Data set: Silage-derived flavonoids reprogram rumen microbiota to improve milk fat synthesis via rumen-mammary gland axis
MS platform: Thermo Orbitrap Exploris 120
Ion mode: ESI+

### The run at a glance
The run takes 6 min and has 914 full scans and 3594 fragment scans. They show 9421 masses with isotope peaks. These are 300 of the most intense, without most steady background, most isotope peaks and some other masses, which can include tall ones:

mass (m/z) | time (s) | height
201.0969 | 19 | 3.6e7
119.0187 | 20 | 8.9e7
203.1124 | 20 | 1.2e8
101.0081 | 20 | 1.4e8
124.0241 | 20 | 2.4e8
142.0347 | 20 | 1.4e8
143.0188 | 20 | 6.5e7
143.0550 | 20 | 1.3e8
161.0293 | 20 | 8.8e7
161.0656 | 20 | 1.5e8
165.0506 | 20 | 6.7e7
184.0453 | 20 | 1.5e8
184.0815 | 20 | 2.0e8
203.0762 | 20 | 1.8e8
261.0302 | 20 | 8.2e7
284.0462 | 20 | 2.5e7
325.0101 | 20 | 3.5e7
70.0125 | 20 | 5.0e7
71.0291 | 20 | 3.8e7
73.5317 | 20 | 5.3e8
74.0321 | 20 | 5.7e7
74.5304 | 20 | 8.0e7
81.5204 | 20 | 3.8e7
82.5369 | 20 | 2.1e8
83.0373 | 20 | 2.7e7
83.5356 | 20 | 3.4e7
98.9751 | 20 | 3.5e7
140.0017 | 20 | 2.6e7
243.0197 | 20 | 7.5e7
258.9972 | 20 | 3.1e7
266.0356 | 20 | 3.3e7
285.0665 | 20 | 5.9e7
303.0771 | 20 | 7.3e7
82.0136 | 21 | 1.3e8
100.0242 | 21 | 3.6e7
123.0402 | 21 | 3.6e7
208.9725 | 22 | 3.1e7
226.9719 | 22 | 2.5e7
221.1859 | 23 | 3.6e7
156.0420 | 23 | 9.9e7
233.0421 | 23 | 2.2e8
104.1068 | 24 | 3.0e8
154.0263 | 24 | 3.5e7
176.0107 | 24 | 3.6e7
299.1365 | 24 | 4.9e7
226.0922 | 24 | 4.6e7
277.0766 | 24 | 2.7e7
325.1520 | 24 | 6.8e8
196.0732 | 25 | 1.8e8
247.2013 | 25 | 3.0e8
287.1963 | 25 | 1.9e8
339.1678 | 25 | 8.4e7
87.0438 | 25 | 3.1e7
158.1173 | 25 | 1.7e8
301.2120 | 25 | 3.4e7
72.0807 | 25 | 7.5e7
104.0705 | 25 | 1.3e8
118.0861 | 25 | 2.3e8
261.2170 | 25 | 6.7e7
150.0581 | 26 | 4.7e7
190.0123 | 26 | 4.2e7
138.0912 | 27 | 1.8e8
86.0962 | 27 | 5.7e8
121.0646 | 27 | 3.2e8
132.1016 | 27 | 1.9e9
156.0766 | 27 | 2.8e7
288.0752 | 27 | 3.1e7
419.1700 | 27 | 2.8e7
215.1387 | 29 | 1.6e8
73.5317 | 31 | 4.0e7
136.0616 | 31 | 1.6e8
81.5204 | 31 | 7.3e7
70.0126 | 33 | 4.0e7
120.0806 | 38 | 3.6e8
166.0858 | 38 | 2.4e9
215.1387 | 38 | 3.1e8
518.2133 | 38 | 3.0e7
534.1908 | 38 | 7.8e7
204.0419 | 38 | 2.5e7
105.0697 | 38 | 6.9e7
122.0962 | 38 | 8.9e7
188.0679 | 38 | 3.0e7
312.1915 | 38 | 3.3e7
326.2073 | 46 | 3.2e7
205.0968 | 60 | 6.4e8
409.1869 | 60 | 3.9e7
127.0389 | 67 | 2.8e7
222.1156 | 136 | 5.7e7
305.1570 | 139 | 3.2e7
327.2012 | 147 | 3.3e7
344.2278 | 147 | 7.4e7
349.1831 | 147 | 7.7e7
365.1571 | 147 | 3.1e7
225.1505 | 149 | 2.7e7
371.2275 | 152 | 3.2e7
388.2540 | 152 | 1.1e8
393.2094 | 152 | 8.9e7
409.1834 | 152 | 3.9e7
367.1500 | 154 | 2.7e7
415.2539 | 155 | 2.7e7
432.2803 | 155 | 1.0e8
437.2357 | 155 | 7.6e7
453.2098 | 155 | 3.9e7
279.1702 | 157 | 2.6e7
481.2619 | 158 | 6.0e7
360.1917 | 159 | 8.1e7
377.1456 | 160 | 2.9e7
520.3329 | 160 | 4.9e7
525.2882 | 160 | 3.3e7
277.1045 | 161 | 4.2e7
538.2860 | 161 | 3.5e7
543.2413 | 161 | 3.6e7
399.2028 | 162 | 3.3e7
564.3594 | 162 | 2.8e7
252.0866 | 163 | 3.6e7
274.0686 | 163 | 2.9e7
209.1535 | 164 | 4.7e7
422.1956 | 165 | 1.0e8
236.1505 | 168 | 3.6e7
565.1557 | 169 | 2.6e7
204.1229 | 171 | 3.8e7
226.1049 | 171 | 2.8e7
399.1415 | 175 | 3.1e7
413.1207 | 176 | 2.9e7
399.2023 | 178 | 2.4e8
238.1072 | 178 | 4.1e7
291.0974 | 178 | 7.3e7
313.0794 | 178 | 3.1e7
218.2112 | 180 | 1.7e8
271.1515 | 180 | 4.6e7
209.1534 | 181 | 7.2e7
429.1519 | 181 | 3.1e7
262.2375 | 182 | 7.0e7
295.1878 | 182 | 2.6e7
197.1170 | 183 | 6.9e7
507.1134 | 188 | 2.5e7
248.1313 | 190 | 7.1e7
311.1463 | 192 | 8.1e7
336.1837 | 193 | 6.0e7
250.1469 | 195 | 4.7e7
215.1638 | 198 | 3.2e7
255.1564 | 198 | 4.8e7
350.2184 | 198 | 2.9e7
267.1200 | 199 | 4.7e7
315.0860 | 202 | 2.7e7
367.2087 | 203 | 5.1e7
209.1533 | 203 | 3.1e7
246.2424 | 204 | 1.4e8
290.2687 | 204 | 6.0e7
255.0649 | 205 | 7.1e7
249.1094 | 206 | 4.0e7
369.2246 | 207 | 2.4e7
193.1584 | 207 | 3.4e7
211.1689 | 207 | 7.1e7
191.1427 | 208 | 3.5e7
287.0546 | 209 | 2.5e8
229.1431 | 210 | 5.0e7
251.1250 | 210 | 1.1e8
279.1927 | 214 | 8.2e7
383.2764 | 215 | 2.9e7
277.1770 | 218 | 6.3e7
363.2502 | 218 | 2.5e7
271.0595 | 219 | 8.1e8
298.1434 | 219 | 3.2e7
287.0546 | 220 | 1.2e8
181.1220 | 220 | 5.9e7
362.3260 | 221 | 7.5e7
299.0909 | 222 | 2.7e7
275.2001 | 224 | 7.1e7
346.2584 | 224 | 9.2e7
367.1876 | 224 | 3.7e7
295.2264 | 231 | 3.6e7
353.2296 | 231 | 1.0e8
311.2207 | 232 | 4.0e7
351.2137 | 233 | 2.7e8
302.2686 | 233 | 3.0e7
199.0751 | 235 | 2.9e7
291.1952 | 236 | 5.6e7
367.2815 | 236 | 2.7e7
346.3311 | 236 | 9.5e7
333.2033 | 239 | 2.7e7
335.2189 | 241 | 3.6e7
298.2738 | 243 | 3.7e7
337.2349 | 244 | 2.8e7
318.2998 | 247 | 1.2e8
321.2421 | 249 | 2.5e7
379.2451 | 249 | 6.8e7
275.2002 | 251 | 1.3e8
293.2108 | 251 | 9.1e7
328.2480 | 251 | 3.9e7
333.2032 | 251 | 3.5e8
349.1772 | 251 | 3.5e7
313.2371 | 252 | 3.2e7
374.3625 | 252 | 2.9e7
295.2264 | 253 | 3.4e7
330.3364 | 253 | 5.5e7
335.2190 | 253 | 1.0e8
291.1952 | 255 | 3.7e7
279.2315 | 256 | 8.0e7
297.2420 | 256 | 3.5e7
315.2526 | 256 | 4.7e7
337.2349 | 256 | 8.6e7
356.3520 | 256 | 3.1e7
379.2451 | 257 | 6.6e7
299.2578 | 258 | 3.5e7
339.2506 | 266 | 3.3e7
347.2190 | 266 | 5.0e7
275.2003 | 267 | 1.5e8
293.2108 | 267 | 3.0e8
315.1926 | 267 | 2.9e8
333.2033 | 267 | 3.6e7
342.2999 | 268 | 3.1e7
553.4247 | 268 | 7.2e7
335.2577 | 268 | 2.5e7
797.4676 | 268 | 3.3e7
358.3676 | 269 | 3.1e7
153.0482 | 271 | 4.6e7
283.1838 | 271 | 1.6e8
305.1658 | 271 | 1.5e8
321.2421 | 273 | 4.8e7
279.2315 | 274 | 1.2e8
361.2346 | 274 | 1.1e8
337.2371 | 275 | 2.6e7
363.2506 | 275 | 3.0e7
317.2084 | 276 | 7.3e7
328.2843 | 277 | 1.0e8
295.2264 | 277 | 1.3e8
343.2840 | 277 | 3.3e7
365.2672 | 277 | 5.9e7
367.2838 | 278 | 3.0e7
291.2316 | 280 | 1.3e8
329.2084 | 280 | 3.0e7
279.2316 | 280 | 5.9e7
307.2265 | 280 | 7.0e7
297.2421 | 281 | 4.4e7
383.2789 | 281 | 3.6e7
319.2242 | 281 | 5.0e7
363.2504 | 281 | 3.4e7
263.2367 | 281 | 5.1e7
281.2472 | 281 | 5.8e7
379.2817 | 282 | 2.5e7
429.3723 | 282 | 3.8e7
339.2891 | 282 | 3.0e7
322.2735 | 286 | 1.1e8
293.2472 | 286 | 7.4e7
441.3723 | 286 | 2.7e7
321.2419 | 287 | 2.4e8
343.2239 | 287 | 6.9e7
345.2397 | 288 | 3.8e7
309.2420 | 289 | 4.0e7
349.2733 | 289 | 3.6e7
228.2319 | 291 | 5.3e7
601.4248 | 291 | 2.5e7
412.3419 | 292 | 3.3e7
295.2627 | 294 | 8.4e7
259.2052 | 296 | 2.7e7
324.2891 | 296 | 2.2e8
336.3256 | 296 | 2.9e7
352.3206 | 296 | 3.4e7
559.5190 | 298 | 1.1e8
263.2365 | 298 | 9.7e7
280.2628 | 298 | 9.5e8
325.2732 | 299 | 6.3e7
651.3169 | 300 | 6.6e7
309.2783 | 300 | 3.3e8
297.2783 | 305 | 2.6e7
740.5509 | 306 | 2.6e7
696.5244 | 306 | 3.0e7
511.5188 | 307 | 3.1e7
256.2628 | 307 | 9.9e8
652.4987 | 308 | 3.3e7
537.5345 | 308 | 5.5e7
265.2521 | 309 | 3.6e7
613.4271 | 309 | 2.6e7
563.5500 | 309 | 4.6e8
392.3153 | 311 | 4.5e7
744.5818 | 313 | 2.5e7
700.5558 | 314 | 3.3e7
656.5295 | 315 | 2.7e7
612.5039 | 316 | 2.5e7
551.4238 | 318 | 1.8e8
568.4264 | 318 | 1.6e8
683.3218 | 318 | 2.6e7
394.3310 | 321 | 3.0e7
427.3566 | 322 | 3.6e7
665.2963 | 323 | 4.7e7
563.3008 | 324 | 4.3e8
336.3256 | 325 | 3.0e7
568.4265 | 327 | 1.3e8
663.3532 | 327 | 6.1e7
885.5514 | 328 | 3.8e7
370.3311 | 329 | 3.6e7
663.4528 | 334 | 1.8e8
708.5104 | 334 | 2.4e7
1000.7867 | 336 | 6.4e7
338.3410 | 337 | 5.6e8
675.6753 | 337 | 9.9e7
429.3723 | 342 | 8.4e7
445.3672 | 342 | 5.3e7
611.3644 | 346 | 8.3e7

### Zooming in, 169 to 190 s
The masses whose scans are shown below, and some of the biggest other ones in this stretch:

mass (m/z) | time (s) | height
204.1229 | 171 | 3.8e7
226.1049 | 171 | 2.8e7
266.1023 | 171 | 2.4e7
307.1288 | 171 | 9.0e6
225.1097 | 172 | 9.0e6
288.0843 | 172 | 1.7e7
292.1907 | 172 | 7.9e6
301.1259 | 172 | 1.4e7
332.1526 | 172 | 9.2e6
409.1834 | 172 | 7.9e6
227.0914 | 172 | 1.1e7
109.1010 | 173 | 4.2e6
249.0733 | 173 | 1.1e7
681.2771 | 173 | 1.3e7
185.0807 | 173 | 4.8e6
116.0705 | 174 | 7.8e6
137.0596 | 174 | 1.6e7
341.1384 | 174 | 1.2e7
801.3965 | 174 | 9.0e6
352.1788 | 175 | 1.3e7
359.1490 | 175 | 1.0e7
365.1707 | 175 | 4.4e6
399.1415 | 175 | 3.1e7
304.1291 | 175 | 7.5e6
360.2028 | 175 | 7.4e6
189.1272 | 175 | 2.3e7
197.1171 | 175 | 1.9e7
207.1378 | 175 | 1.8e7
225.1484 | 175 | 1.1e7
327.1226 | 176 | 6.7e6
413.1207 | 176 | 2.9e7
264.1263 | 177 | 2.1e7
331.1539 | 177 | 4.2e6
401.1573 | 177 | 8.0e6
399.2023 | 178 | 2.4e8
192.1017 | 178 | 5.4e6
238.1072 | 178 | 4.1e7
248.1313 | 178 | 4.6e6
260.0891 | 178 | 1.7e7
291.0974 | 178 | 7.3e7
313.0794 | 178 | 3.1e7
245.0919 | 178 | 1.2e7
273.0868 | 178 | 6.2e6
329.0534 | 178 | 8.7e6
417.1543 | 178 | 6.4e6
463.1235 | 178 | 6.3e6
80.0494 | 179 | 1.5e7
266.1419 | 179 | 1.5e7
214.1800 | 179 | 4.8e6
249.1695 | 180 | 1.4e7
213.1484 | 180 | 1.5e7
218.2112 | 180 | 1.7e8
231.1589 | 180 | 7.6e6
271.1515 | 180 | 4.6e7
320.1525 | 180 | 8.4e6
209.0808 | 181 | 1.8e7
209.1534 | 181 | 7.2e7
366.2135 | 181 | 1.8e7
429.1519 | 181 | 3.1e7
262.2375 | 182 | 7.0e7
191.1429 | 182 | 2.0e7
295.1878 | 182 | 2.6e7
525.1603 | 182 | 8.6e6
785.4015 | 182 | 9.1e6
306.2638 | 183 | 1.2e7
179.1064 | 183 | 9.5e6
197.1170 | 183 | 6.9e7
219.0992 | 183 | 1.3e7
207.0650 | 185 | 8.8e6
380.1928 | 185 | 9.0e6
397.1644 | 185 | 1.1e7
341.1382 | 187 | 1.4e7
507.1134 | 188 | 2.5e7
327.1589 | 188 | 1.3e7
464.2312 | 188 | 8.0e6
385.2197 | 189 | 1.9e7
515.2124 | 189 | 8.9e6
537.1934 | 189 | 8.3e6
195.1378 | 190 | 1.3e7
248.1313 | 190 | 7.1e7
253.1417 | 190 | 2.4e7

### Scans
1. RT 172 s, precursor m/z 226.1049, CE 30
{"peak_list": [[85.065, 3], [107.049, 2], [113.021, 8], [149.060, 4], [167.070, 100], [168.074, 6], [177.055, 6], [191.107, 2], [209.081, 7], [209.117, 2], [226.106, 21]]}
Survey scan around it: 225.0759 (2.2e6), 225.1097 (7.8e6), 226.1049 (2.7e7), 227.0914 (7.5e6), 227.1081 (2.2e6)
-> Likely formula C9H17NO4 ([M+Na]+, ion C9H17NNaO4+). Class: Carboxylic acids and derivatives. This ion alone may not settle the call.
Peak formulas, by exact mass:
  113.021: C3H6NaO3+
  167.070: C9H11O3+
  226.106: C9H17NNaO4+ (precursor)

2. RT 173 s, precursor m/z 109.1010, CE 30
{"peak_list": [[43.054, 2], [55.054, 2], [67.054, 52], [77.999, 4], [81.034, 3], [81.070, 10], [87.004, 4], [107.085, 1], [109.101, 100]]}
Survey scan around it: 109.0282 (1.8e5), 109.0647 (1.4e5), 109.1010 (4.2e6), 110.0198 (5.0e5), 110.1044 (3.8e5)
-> The ion is C8H13+.
Peak formulas, by exact mass:
  55.054: C4H7+ (C4H6 lost)
  67.054: C5H7+ (C3H6 lost)
  81.070: C6H9+ (C2H4 lost)
  109.101: C8H13+ (precursor)

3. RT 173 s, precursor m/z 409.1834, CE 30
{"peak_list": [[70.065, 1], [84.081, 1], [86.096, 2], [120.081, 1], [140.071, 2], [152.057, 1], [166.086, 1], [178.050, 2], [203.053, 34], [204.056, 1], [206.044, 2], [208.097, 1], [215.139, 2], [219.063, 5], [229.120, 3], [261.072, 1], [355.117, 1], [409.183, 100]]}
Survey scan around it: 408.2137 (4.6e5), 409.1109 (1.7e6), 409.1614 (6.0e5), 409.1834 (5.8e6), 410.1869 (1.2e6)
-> Likely formula C19H30O8 ([M+Na]+, ion C19H30NaO8+).
Peak formulas, by exact mass:
  203.053: C6H12NaO6+
  219.063: C10H12NaO4+
  229.120: C13H18NaO2+
  409.183: C19H30NaO8+ (precursor)

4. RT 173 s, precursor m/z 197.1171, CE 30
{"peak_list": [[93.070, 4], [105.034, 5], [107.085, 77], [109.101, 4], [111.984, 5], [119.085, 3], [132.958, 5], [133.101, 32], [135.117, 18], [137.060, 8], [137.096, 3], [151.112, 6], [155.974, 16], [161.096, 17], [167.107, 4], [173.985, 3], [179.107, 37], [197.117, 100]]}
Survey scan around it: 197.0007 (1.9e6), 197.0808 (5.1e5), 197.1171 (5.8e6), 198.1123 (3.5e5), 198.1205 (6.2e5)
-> Formula C11H16O3, ion [M+H]+. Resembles Loliolide (CC1(C)CC(O)CC2(C)OC(=O)C=C12) but not peak for peak; possibly an isomer.
Peak formulas, by exact mass:
  93.070: C7H9+
  107.085: C8H11+ (C3H6O3 lost)
  109.101: C8H13+ (C3H4O3 lost)
  119.085: C9H11+ (C2H6O3 lost)
  133.101: C10H13+ (CH2O2 + H2O lost)
  135.117: C10H15+ (CH2O3 lost)
  137.060: C8H9O2+ (C3H8O lost)
  137.096: C9H13O+ (C2H4O2 lost)
  151.112: C10H15O+ (CH2O2 lost)
  161.096: C11H13O+ (2 H2O lost)
  179.107: C11H15O2+ (H2O lost)
  197.117: C11H17O3+ (precursor)

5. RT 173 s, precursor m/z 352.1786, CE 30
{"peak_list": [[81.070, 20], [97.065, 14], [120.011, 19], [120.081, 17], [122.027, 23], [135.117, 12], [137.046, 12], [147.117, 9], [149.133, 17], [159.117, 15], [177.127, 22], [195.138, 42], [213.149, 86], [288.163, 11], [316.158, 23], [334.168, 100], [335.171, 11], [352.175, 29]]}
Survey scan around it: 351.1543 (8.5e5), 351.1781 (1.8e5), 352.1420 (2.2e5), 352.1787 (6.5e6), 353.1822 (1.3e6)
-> Likely formula C15H29NO6S ([M+H]+, ion C15H30NO6S+).
Peak formulas, by exact mass:
  81.070: C6H9+
  97.065: C6H9O+
  120.011: C3H6NO2S+
  120.081: C8H10N+
  122.027: C3H8NO2S+
  135.117: C10H15+
  147.117: C11H15+
  149.133: C11H17+
  159.117: C12H15+
  177.127: C12H17O+
  195.138: C12H19O2+
  213.149: C12H21O3+
  288.163: C14H26NO3S+ (CH2O2 + H2O lost)
  316.158: C15H26NO4S+ (2 H2O lost)
  334.168: C15H28NO5S+ (H2O lost)
  352.175: C15H30NO6S+ (precursor)

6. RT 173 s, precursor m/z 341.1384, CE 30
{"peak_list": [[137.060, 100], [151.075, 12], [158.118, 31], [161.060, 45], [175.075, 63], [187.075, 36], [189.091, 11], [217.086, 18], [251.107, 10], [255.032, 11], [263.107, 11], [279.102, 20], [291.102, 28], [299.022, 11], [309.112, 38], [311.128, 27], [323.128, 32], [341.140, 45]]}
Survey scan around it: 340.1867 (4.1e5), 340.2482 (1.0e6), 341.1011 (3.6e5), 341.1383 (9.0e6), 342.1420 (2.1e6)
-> The ion is C20H21O5+.
Peak formulas, by exact mass:
  137.060: C8H9O2+
  151.075: C9H11O2+
  161.060: C10H9O2+
  175.075: C11H11O2+
  187.075: C12H11O2+
  189.091: C12H13O2+
  217.086: C13H13O3+
  251.107: C17H15O2+ (C3H6O3 lost)
  263.107: C18H15O2+ (C2H6O3 lost)
  279.102: C18H15O3+ (C2H6O2 lost)
  291.102: C19H15O3+
  309.112: C19H17O4+ (CH4O lost)
  311.128: C19H19O4+ (CH2O lost)
  323.128: C20H19O4+ (H2O lost)
  341.140: C20H21O5+ (precursor)

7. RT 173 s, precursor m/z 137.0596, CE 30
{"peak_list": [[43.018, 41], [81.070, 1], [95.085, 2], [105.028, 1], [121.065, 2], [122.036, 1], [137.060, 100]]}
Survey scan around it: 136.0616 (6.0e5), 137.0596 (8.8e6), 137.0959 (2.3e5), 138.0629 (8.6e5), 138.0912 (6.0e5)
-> Comes out with scan 6, whose fragments include this mass, so it may be a piece formed before the scan. Without that clue: The ion is C8H9O2+.
Peak formulas, by exact mass:
  43.018: C2H3O+ (C6H6O lost)
  137.060: C8H9O2+ (precursor)

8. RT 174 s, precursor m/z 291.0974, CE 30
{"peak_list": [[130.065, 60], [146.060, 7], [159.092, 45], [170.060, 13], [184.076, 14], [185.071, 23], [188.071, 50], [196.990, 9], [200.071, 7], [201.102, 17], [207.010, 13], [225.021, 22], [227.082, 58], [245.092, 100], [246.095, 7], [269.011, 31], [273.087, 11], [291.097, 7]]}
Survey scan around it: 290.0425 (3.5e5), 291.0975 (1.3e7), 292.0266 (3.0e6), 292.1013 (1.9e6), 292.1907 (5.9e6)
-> The ion is C14H15N2O5+. Class: Carboxylic acids and derivatives.
Peak formulas, by exact mass:
  130.065: C9H8N+
  146.060: C9H8NO+
  159.092: C10H11N2+
  170.060: C11H8NO+
  184.076: C12H10NO+
  185.071: C11H9N2O+
  188.071: C11H10NO2+
  200.071: C12H10NO2+ (C2H5NO3 lost)
  201.102: C12H13N2O+ (C2H2O4 lost)
  227.082: C13H11N2O2+ (CH2O2 + H2O lost)
  245.092: C13H13N2O3+ (CH2O2 lost)
  273.087: C14H13N2O4+ (H2O lost)
  291.097: C14H15N2O5+ (precursor)

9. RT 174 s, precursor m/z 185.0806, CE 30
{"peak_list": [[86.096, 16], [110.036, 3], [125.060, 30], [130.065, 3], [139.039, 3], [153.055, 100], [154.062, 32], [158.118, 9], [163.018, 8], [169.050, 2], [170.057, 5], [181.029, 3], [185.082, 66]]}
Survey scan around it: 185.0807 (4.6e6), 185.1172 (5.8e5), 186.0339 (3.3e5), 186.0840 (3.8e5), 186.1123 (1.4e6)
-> Putatively 3,4,5-Trimethoxyphenol (C9H12O4, [M+H]+): COc1cc(O)cc(OC)c1OC. Class: Phenols.
Peak formulas, by exact mass:
  125.060: C7H9O2+ (C2H4O2 lost)
  139.039: C7H7O3+ (C2H6O lost)
  153.055: C8H9O3+ (CH4O lost)
  154.062: C8H10O3+•
  185.082: C9H13O4+ (precursor)

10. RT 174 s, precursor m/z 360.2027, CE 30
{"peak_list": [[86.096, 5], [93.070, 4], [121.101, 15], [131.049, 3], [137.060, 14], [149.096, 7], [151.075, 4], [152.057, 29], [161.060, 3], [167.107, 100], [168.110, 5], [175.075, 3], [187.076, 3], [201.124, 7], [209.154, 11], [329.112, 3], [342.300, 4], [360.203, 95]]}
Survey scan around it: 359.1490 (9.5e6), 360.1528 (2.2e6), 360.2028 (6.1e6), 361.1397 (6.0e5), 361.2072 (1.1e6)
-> Formula C18H25N5O3 ([M+H]+), rings plus double bonds: 9. No structure assigned.
Peak formulas, by exact mass:
  86.096: C5H12N+
  93.070: C7H9+
  121.101: C9H13+
  137.060: C8H9O2+
  149.096: C10H13O+
  152.057: C5H6N5O+
  167.107: C10H15O2+
  201.124: C9H17N2O3+
  209.154: C13H21O2+
  360.203: C18H26N5O3+ (precursor)

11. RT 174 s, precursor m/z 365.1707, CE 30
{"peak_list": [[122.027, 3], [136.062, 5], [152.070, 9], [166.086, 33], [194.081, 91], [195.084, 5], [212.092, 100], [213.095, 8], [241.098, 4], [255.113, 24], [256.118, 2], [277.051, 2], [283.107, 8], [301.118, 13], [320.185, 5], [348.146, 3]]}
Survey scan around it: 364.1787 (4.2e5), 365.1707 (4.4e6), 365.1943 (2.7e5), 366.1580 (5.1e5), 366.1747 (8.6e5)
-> Best ion formula, uncertain: C18H25N2O6+.
Peak formulas, by exact mass:
  152.070: C8H10NO2+
  166.086: C9H12NO2+
  194.081: C10H12NO3+
  212.092: C10H14NO4+
  255.113: C15H15N2O2+
  283.107: C16H15N2O3+
  301.118: C16H17N2O4+

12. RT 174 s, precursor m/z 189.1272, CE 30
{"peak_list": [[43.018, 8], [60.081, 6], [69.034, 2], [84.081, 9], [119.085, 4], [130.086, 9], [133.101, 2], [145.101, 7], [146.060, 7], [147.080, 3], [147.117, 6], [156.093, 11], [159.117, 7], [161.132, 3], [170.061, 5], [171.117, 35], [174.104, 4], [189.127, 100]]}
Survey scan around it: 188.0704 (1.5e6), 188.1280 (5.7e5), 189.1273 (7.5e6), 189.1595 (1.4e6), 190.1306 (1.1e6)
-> Formula only (level 4): ion C13H17O+; adduct uncertain.
Peak formulas, by exact mass:
  43.018: C2H3O+
  69.034: C4H5O+
  119.085: C9H11+ (C4H6O lost)
  133.101: C10H13+ (C3H4O lost)
  145.101: C11H13+ (C2H4O lost)
  147.080: C10H11O+ (C3H6 lost)
  147.117: C11H15+ (C2H2O lost)
  156.093: C12H12+•
  159.117: C12H15+ (CH2O lost)
  161.132: C12H17+ (CO lost)
  171.117: C13H15+ (H2O lost)
  189.127: C13H17O+ (precursor)

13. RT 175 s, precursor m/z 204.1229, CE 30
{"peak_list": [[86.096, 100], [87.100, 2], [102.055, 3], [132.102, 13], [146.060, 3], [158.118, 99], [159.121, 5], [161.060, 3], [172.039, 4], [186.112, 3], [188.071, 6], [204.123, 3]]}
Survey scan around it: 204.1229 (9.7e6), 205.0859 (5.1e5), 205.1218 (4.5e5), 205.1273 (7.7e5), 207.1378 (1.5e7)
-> Appears at about the same time as scan 1, and together they fit one molecule, C9H17NO4, as [M+Na]+ there and [M+H]+ here. The ion is then C9H18NO4+.
Peak formulas, by exact mass:
  86.096: C5H12N+
  132.102: C6H14NO2+ (C3H4O2 lost)
  158.118: C8H16NO2+ (CH2O2 lost)
  204.123: C9H18NO4+ (precursor)

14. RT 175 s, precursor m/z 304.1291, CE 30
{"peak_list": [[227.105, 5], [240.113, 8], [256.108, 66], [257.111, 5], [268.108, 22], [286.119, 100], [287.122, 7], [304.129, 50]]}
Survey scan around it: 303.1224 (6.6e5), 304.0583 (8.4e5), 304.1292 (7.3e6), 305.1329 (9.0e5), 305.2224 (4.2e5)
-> Best ion formula, uncertain: C15H18N3O4+.
Peak formulas, by exact mass:
  240.113: C14H14N3O+ (CH2O2 + H2O lost)
  256.108: C14H14N3O2+ (CH4O2 lost)
  268.108: C15H14N3O2+ (2 H2O lost)
  286.119: C15H16N3O3+ (H2O lost)
  304.129: C15H18N3O4+ (precursor)

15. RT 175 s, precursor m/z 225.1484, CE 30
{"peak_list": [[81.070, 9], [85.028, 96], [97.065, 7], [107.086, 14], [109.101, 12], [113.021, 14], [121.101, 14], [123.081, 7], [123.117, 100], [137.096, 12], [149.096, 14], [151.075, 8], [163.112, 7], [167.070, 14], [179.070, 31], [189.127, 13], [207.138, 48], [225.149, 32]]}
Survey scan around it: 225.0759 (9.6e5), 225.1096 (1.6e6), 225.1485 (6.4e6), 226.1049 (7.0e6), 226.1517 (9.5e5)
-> The ion is C13H21O3+.
Peak formulas, by exact mass:
  81.070: C6H9+
  85.028: C4H5O2+
  97.065: C6H9O+
  107.086: C8H11+
  109.101: C8H13+
  121.101: C9H13+
  123.081: C8H11O+
  123.117: C9H15+
  137.096: C9H13O+ (C4H8O2 lost)
  149.096: C10H13O+ (C3H8O2 lost)
  151.075: C9H11O2+ (C4H10O lost)
  163.112: C11H15O+ (C2H6O2 lost)
  167.070: C9H11O3+ (C4H10 lost)
  189.127: C13H17O+ (2 H2O lost)
  207.138: C13H19O2+ (H2O lost)
  225.149: C13H21O3+ (precursor)

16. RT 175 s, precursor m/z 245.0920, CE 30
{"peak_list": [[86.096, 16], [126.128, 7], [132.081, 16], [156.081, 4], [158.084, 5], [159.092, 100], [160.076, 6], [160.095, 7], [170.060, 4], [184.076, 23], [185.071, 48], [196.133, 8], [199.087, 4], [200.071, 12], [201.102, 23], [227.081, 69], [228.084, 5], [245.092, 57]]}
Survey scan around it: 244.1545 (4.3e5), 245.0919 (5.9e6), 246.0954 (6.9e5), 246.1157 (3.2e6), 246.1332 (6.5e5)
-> Comes out with scan 8, which has this ion among its fragments, so it may be a piece broken off in the ion source. Without that clue: The ion is C13H13N2O3+. May be an in-source fragment.
Peak formulas, by exact mass:
  132.081: C9H10N+
  159.092: C10H11N2+ (C3H2O3 lost)
  160.076: C10H10NO+ (C3H3NO2 lost)
  170.060: C11H8NO+ (C2H5NO2 lost)
  184.076: C12H10NO+ (CH3NO2 lost)
  185.071: C11H9N2O+ (C2H4O2 lost)
  200.071: C12H10NO2+ (CH3NO lost)
  201.102: C12H13N2O+ (CO2 lost)
  227.081: C13H11N2O2+ (H2O lost)
  245.092: C13H13N2O3+ (precursor)

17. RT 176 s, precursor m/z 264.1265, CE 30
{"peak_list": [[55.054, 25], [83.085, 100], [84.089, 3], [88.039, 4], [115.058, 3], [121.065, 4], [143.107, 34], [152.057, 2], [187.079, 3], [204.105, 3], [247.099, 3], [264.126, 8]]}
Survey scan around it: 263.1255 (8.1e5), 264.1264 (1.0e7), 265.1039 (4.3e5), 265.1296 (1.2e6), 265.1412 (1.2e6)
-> The ion is C11H22NO4S+.
Peak formulas, by exact mass:
  55.054: C4H7+
  83.085: C6H11+
  121.065: C8H9O+
  143.107: C8H15O2+
  264.126: C11H22NO4S+ (precursor)

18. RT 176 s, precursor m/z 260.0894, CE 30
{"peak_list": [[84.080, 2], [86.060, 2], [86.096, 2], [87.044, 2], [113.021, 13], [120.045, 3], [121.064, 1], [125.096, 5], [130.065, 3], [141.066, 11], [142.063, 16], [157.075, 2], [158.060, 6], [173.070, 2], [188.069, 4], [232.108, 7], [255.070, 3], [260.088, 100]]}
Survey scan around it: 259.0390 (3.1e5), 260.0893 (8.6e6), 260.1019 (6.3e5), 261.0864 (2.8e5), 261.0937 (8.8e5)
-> Likely N-lactoyl-phenylalanine, CC(O)C(=O)NC(Cc1ccccc1)C(=O)O (C12H15NO4, [M+Na]+). Class: Carboxylic acids and derivatives. This ion alone may not settle the call.
Peak formulas, by exact mass:
  84.080: C5H10N+
  86.060: C4H8NO+
  86.096: C5H12N+
  87.044: C4H7O2+
  113.021: C3H6NaO3+
  120.045: C7H6NO+
  121.064: C8H9O+
  125.096: C8H13O+
  130.065: C9H8N+
  142.063: C8H9NNa+
  158.060: C10H8NO+
  260.088: C12H15NNaO4+ (precursor)

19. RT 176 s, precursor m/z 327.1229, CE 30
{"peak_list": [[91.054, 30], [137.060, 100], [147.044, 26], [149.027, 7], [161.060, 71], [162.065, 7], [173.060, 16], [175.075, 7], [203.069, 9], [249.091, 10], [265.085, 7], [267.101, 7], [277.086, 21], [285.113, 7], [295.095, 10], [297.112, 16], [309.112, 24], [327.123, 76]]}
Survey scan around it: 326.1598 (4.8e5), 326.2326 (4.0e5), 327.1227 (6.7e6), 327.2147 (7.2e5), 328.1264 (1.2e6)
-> The ion is C19H19O5+.
Peak formulas, by exact mass:
  91.054: C7H7+
  137.060: C8H9O2+
  147.044: C9H7O2+
  161.060: C10H9O2+
  173.060: C11H9O2+
  175.075: C11H11O2+
  249.091: C17H13O2+ (C2H6O3 lost)
  265.085: C17H13O3+ (C2H6O2 lost)
  267.101: C17H15O3+ (C2H4O2 lost)
  277.086: C18H13O3+
  285.113: C17H17O4+ (C2H2O lost)
  295.095: C18H15O4+ (CH4O lost)
  297.112: C18H17O4+ (CH2O lost)
  309.112: C19H17O4+ (H2O lost)
  327.123: C19H19O5+ (precursor)

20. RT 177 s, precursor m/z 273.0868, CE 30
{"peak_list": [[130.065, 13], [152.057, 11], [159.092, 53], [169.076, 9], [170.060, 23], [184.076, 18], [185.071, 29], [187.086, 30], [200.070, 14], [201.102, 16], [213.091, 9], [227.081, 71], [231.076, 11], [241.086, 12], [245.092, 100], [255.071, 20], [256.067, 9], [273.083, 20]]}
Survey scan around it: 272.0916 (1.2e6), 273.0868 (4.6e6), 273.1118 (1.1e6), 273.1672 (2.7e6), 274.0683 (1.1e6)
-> Appears at about the same time as scan 8, and the two masses fit one molecule, C14H14N2O5, as [M+H]+ there and [M+H-H2O]+ here. That would make the ion C14H13N2O4+.
Peak formulas, by exact mass:
  130.065: C9H8N+
  159.092: C10H11N2+
  169.076: C11H9N2+
  170.060: C11H8NO+
  184.076: C12H10NO+ (C2H3NO3 lost)
  185.071: C11H9N2O+ (C3H4O3 lost)
  187.086: C11H11N2O+ (C3H2O3 lost)
  200.070: C12H10NO2+ (C2H3NO2 lost)
  201.102: C12H13N2O+ (C2O3 lost)
  227.081: C13H11N2O2+ (CH2O2 lost)
  231.076: C12H11N2O3+ (C2H2O lost)
  245.092: C13H13N2O3+ (CO lost)

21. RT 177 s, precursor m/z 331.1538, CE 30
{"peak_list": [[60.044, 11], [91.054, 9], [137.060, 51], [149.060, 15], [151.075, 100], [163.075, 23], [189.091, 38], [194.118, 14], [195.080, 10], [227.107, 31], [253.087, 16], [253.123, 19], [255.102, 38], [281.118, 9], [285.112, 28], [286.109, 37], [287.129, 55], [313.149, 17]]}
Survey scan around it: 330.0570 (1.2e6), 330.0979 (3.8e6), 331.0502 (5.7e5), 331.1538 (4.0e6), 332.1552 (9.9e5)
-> Likely formula C19H22O5 ([M+H]+, ion C19H23O5+).
Peak formulas, by exact mass:
  91.054: C7H7+
  137.060: C8H9O2+
  149.060: C9H9O2+
  151.075: C9H11O2+
  163.075: C10H11O2+
  189.091: C12H13O2+
  195.080: C14H11O+
  227.107: C15H15O2+
  253.087: C16H13O3+
  253.123: C17H17O2+ (C2H6O3 lost)
  255.102: C16H15O3+ (C3H8O2 lost)
  285.112: C17H17O4+ (C2H6O lost)

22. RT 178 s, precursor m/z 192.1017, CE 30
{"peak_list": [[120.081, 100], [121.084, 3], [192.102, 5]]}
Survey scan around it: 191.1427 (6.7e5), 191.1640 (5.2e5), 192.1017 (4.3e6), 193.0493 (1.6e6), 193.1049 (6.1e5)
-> The ion is C11H14NO2+. May be an in-source fragment.
Peak formulas, by exact mass:
  120.081: C8H10N+ (C3H4O2 lost)
  192.102: C11H14NO2+ (precursor)

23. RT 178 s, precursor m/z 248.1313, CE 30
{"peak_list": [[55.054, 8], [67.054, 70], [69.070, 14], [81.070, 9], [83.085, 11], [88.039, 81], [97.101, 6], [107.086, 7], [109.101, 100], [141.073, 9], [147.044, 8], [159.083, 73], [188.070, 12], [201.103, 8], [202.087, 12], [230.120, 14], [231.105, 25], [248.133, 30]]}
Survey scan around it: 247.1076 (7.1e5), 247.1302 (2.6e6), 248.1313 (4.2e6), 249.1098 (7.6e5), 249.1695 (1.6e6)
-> Likely formula C11H21NO3S ([M+H]+, ion C11H22NO3S+).
Peak formulas, by exact mass:
  55.054: C4H7+
  67.054: C5H7+
  69.070: C5H9+
  81.070: C6H9+
  83.085: C6H11+
  88.039: C3H6NO2+
  97.101: C7H13+
  107.086: C8H11+
  109.101: C8H13+
  141.073: C8H13S+
  159.083: C8H15OS+ (C3H7NO2 lost)
  230.120: C11H20NO2S+ (H2O lost)
  231.105: C11H19O3S+ (NH3 lost)
  248.133: C11H22NO3S+ (precursor)

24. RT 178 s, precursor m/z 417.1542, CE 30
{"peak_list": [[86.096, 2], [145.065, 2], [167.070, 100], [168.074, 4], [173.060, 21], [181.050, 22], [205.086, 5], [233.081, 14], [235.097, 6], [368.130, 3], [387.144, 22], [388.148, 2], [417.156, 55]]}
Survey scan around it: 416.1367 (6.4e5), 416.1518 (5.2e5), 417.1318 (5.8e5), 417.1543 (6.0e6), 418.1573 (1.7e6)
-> The ion is C22H25O8+.
Peak formulas, by exact mass:
  167.070: C9H11O3+
  173.060: C11H9O2+
  181.050: C9H9O4+
  205.086: C12H13O3+
  233.081: C13H13O4+
  235.097: C13H15O4+
  387.144: C21H23O7+ (CH2O lost)
  417.156: C22H25O8+ (precursor)
Chance of each structure for C22H26O9 [M+H-H2O]+:
  34% Ciwujiatone, COc1cc(C(=O)C2COC(c3cc(OC)c(O)c(OC)c3)C2CO)cc(OC)c1O
  66% none of these

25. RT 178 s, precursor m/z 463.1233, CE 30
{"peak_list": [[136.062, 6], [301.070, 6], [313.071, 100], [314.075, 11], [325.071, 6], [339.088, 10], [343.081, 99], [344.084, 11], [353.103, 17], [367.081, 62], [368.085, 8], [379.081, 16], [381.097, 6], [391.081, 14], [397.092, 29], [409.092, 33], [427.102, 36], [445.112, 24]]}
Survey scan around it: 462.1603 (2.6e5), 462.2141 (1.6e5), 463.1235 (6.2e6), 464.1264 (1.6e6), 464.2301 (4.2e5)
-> The ion is C22H23O11+. Class: Flavonoids.
Peak formulas, by exact mass:
  301.070: C16H13O6+
  313.071: C17H13O6+
  325.071: C18H13O6+
  343.081: C18H15O7+
  353.103: C20H17O6+
  367.081: C20H15O7+
  379.081: C21H15O7+
  381.097: C21H17O7+
  391.081: C22H15O7+
  397.092: C21H17O8+
  409.092: C22H17O8+ (3 H2O lost)
  427.102: C22H19O9+ (2 H2O lost)
  445.112: C22H21O10+ (H2O lost)

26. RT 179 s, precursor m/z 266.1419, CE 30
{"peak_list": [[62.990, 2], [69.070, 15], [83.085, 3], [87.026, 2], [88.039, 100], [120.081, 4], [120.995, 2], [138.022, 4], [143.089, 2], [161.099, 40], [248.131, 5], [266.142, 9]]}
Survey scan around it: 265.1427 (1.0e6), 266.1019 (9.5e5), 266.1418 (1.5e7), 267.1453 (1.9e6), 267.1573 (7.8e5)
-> Likely formula C11H23NO4S ([M+H]+, ion C11H24NO4S+).
Peak formulas, by exact mass:
  69.070: C5H9+
  88.039: C3H6NO2+
  138.022: C3H8NO3S+
  161.099: C8H17OS+
  248.131: C11H22NO3S+ (H2O lost)
  266.142: C11H24NO4S+ (precursor)

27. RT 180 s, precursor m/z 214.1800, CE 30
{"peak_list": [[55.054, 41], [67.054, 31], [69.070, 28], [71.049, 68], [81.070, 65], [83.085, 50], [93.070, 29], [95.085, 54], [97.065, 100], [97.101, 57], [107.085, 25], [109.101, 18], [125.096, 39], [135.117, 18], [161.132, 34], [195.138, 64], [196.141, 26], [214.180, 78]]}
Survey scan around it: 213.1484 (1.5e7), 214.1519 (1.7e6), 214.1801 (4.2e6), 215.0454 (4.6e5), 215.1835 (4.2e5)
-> The ion is C12H24NO2+.
Peak formulas, by exact mass:
  55.054: C4H7+
  67.054: C5H7+
  69.070: C5H9+
  71.049: C4H7O+
  81.070: C6H9+
  83.085: C6H11+
  93.070: C7H9+
  95.085: C7H11+
  97.065: C6H9O+
  97.101: C7H13+
  107.085: C8H11+
  109.101: C8H13+
  125.096: C8H13O+ (C4H11NO lost)
  135.117: C10H15+
  161.132: C12H17+ (2 H2O + NH3 lost)
  214.180: C12H24NO2+ (precursor)

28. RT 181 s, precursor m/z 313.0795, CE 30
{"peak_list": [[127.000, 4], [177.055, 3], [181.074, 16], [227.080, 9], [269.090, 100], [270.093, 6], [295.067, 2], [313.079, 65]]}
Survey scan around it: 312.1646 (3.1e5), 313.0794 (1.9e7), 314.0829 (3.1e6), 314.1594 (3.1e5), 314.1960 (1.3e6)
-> Elutes with scan 8, and together they fit one molecule, C14H14N2O5, as [M+H]+ there and [M+Na]+ here. Tentatively Malonyltryptophan, O=C(O)CC(=O)NC(Cc1c[nH]c2ccccc12)C(=O)O (C14H14N2O5, [M+Na]+). Class: Carboxylic acids and derivatives.
Peak formulas, by exact mass:
  181.074: C10H10N2Na+
  227.080: C11H12N2NaO2+ (C3H2O3 lost)
  269.090: C13H14N2NaO3+ (CO2 lost)
  313.079: C14H14N2NaO5+ (precursor)
Chance of each structure for C14H14N2O5 [M+Na]+:
  61% Malonyltryptophan, O=C(O)CC(=O)NC(Cc1c[nH]c2ccccc12)C(=O)O
  39% none of these

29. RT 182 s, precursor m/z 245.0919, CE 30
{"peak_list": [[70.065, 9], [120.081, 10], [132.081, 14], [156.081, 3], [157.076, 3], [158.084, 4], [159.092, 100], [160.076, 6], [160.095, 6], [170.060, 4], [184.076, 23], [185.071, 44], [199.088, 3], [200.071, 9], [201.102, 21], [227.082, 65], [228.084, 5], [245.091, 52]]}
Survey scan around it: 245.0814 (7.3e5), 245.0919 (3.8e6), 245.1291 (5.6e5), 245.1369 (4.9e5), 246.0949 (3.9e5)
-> Appears at about the same time as scan 8, which has this ion among its fragments, so it may be a piece broken off in the ion source. Without that clue: The ion is C13H13N2O3+.
Peak formulas, by exact mass:
  70.065: C4H8N+
  120.081: C8H10N+
  132.081: C9H10N+
  159.092: C10H11N2+ (C3H2O3 lost)
  160.076: C10H10NO+ (C3H3NO2 lost)
  184.076: C12H10NO+ (CH3NO2 lost)
  185.071: C11H9N2O+ (C2H4O2 lost)
  200.071: C12H10NO2+ (CH3NO lost)
  201.102: C12H13N2O+ (CO2 lost)
  227.082: C13H11N2O2+ (H2O lost)
  245.091: C13H13N2O3+ (precursor)

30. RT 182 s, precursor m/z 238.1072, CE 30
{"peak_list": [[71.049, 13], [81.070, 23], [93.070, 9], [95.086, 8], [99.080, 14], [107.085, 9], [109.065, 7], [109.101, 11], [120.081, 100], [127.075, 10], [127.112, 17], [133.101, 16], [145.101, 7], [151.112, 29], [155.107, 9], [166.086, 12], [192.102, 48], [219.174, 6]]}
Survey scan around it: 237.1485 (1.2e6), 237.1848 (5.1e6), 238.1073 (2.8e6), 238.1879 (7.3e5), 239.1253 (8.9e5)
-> Elutes with scan 18, and the two masses fit one molecule, C12H15NO4, as [M+Na]+ there and [M+H]+ here. The ion is then C12H16NO4+.
Peak formulas, by exact mass:
  71.049: C4H7O+
  81.070: C6H9+
  93.070: C7H9+
  95.086: C7H11+
  99.080: C6H11O+
  107.085: C8H11+
  109.065: C7H9O+
  109.101: C8H13+
  120.081: C8H10N+
  127.075: C7H11O2+
  133.101: C10H13+
  145.101: C11H13+ (CH3NO4 lost)
  151.112: C10H15O+ (C2HNO3 lost)
  155.107: C9H15O2+ (C3HNO2 lost)
  166.086: C9H12NO2+ (C3H4O2 lost)
  192.102: C11H14NO2+ (CH2O2 lost)
Chance of each structure for C12H15NO4 [M+H]+:
  46% N-lactoyl-phenylalanine, CC(O)C(=O)NC(Cc1ccccc1)C(=O)O
  3% 3-hydroxypropionyl phenylalanine, O=C(CCO)NC(Cc1ccccc1)C(=O)O
  51% none of these

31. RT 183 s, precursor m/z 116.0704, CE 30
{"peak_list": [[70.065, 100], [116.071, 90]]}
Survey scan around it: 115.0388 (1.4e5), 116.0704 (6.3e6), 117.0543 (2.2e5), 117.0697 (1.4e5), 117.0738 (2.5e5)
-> The ion is C5H10NO2+. Class: Carboxylic acids and derivatives. May be an in-source fragment.
Peak formulas, by exact mass:
  70.065: C4H8N+ (CH2O2 lost)
  116.071: C5H10NO2+ (precursor)

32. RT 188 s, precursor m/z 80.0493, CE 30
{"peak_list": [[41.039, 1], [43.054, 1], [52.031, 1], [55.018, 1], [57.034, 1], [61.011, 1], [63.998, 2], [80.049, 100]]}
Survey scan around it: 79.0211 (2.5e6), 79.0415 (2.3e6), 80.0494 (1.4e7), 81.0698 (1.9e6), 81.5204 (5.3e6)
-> Best ion formula, uncertain: C5H6N+.

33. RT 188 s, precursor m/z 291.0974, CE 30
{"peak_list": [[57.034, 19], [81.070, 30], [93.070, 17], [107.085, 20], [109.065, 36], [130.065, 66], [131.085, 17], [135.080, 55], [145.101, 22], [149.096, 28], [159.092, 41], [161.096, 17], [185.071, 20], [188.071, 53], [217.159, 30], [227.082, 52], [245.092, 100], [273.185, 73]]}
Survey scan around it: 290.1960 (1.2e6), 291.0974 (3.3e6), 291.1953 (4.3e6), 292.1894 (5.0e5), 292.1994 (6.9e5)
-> Appears at about the same time as scan 28, and the two masses fit one molecule, C14H14N2O5, as [M+Na]+ there and [M+H]+ here. Likely Malonyltryptophan, O=C(O)CC(=O)NC(Cc1c[nH]c2ccccc12)C(=O)O or a close isomer (C14H14N2O5, [M+H]+). The spectrum may be mixed.
Peak formulas, by exact mass:
  57.034: C3H5O+
  81.070: C6H9+
  93.070: C7H9+
  107.085: C8H11+
  109.065: C7H9O+
  130.065: C9H8N+
  131.085: C10H11+
  135.080: C9H11O+
  145.101: C11H13+
  149.096: C10H13O+
  159.092: C10H11N2+
  161.096: C11H13O+
  185.071: C11H9N2O+
  188.071: C11H10NO2+
  227.082: C13H11N2O2+ (CH2O2 + H2O lost)
  245.092: C13H13N2O3+ (CH2O2 lost)
Chance of each structure for C14H14N2O5 [M+H]+:
  21% Malonyltryptophan, O=C(O)CC(=O)NC(Cc1c[nH]c2ccccc12)C(=O)O
  79% none of these

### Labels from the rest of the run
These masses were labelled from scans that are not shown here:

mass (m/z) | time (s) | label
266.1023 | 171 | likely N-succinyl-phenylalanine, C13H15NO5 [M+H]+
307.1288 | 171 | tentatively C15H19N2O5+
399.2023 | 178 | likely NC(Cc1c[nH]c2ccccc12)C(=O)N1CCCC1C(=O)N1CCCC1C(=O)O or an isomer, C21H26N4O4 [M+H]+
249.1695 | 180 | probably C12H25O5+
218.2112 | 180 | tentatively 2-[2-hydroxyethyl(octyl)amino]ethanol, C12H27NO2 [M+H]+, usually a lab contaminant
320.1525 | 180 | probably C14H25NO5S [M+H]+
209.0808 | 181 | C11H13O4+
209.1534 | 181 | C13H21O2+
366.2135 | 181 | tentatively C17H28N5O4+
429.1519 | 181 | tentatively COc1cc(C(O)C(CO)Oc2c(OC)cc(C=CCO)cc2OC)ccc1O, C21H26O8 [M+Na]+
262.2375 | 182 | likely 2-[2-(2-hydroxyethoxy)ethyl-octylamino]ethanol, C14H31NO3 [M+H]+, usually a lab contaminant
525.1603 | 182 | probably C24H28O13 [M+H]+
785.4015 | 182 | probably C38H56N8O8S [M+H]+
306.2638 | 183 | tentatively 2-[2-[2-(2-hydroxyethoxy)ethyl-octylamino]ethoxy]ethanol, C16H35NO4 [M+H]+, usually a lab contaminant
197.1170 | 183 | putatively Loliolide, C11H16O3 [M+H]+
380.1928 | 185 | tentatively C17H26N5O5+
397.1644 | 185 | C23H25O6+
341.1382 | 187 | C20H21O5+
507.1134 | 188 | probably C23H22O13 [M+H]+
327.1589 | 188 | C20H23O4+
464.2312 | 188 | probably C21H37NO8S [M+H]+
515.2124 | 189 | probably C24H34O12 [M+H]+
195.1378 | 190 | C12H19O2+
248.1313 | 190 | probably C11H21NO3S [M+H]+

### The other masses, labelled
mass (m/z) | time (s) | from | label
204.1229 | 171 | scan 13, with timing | probably [M+H]+ of the molecule that gives 226.1049 (C9H17NO4)
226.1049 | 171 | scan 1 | probably C9H17NO4 [M+Na]+
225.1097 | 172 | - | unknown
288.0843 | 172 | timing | probably [M+Na]+ of the molecule that gives 266.1023 (likely N-succinyl-phenylalanine)
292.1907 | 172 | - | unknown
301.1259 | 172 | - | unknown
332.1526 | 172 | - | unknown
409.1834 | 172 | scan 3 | probably C19H30O8 [M+Na]+
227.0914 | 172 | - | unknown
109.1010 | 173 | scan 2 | C8H13+
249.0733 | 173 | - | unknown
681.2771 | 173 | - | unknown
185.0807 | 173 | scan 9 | putatively 3,4,5-Trimethoxyphenol, C9H12O4 [M+H]+
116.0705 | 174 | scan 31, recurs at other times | C5H10NO2+ (perhaps background, or a peak's tail)
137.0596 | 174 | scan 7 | C8H9O2+
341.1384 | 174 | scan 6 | C20H21O5+
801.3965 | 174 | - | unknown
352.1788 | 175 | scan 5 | probably C15H29NO6S [M+H]+
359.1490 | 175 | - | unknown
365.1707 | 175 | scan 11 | tentatively C18H25N2O6+
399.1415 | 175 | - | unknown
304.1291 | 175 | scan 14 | tentatively C15H18N3O4+
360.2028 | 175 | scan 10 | probably C18H25N5O3 [M+H]+
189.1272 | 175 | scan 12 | C13H17O+
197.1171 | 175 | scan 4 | tentatively Loliolide or an isomer, C11H16O3 [M+H]+
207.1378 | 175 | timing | probably an in-source fragment of the molecule that gives 225.1484 (C13H21O3+)
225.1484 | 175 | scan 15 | C13H21O3+
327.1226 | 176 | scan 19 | C19H19O5+
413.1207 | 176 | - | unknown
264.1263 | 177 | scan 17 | C11H22NO4S+
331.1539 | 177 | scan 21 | probably C19H22O5 [M+H]+
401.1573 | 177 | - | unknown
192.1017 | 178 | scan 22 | C11H14NO2+
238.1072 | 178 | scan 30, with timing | probably [M+H]+ of the molecule that gives 260.0891 (likely N-lactoyl-phenylalanine)
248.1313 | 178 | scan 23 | probably C11H21NO3S [M+H]+
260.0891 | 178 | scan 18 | likely N-lactoyl-phenylalanine, C12H15NO4 [M+Na]+
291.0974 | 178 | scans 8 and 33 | likely Malonyltryptophan or an isomer, C14H14N2O5 [M+H]+ (the spectrum may be mixed)
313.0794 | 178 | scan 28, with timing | probably [M+Na]+ of the molecule that gives 291.0974 (likely Malonyltryptophan or an isomer)
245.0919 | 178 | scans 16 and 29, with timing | C13H13N2O3+, probably an in-source fragment of the molecule that gives 291.0974 (likely Malonyltryptophan or an isomer)
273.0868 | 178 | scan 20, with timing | probably [M+H-H2O]+ of the molecule that gives 291.0974 (likely Malonyltryptophan or an isomer)
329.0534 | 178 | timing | probably [M+K]+ of the molecule that gives 291.0974 (likely Malonyltryptophan or an isomer)
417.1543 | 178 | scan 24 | C22H25O8+
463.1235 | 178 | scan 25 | C22H23O11+
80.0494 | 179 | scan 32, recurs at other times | tentatively C5H6N+ (perhaps background, or a peak's tail)
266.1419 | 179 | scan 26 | probably C11H23NO4S [M+H]+
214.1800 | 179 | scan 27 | C12H24NO2+
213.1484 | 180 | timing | probably [M+H-2H2O]+ of the molecule that gives 249.1695 (C12H24O5)
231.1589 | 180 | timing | probably [M+H-H2O]+ of the molecule that gives 249.1695 (C12H24O5)
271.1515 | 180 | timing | probably [M+Na]+ of the molecule that gives 249.1695 (C12H24O5)
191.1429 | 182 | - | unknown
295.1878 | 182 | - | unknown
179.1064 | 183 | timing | probably [M+H-H2O]+ of the molecule that gives 197.1170 (putatively Loliolide)
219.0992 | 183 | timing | probably [M+Na]+ of the molecule that gives 197.1170 (putatively Loliolide)
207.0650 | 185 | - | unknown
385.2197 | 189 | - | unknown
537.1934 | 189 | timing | probably [M+Na]+ of the molecule that gives 515.2124 (C24H34O12)
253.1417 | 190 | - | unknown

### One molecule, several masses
- At 171 s, 2 masses probably come from one molecule, likely N-succinyl-phenylalanine (C13H15NO5): 266.1023 [M+H]+ and 288.0843 [M+Na]+.
- At 171 s, 2 masses probably come from one molecule, C9H17NO4: 226.1049 [M+Na]+ and 204.1229 [M+H]+.
- At 178 s, 5 masses probably come from one molecule, likely Malonyltryptophan or an isomer (C14H14N2O5): 291.0974 [M+H]+, 313.0794 [M+Na]+, 329.0534 [M+K]+, 273.0868 [M+H-H2O]+ and 245.0919 fragment.
- At 178 s, 2 masses probably come from one molecule, likely N-lactoyl-phenylalanine (C12H15NO4): 260.0891 [M+Na]+ and 238.1072 [M+H]+.
- At 180 s, 4 masses probably come from one molecule, C12H24O5: 249.1695 [M+H]+, 271.1515 [M+Na]+, 231.1589 [M+H-H2O]+ and 213.1484 [M+H-2H2O]+.
- At 183 s, 3 masses probably come from one molecule, putatively Loliolide (C11H16O3): 197.1170 [M+H]+, 219.0992 [M+Na]+ and 179.1064 [M+H-H2O]+.
- At 189 s, 2 masses probably come from one molecule, C24H34O12: 515.2124 [M+H]+ and 537.1934 [M+Na]+.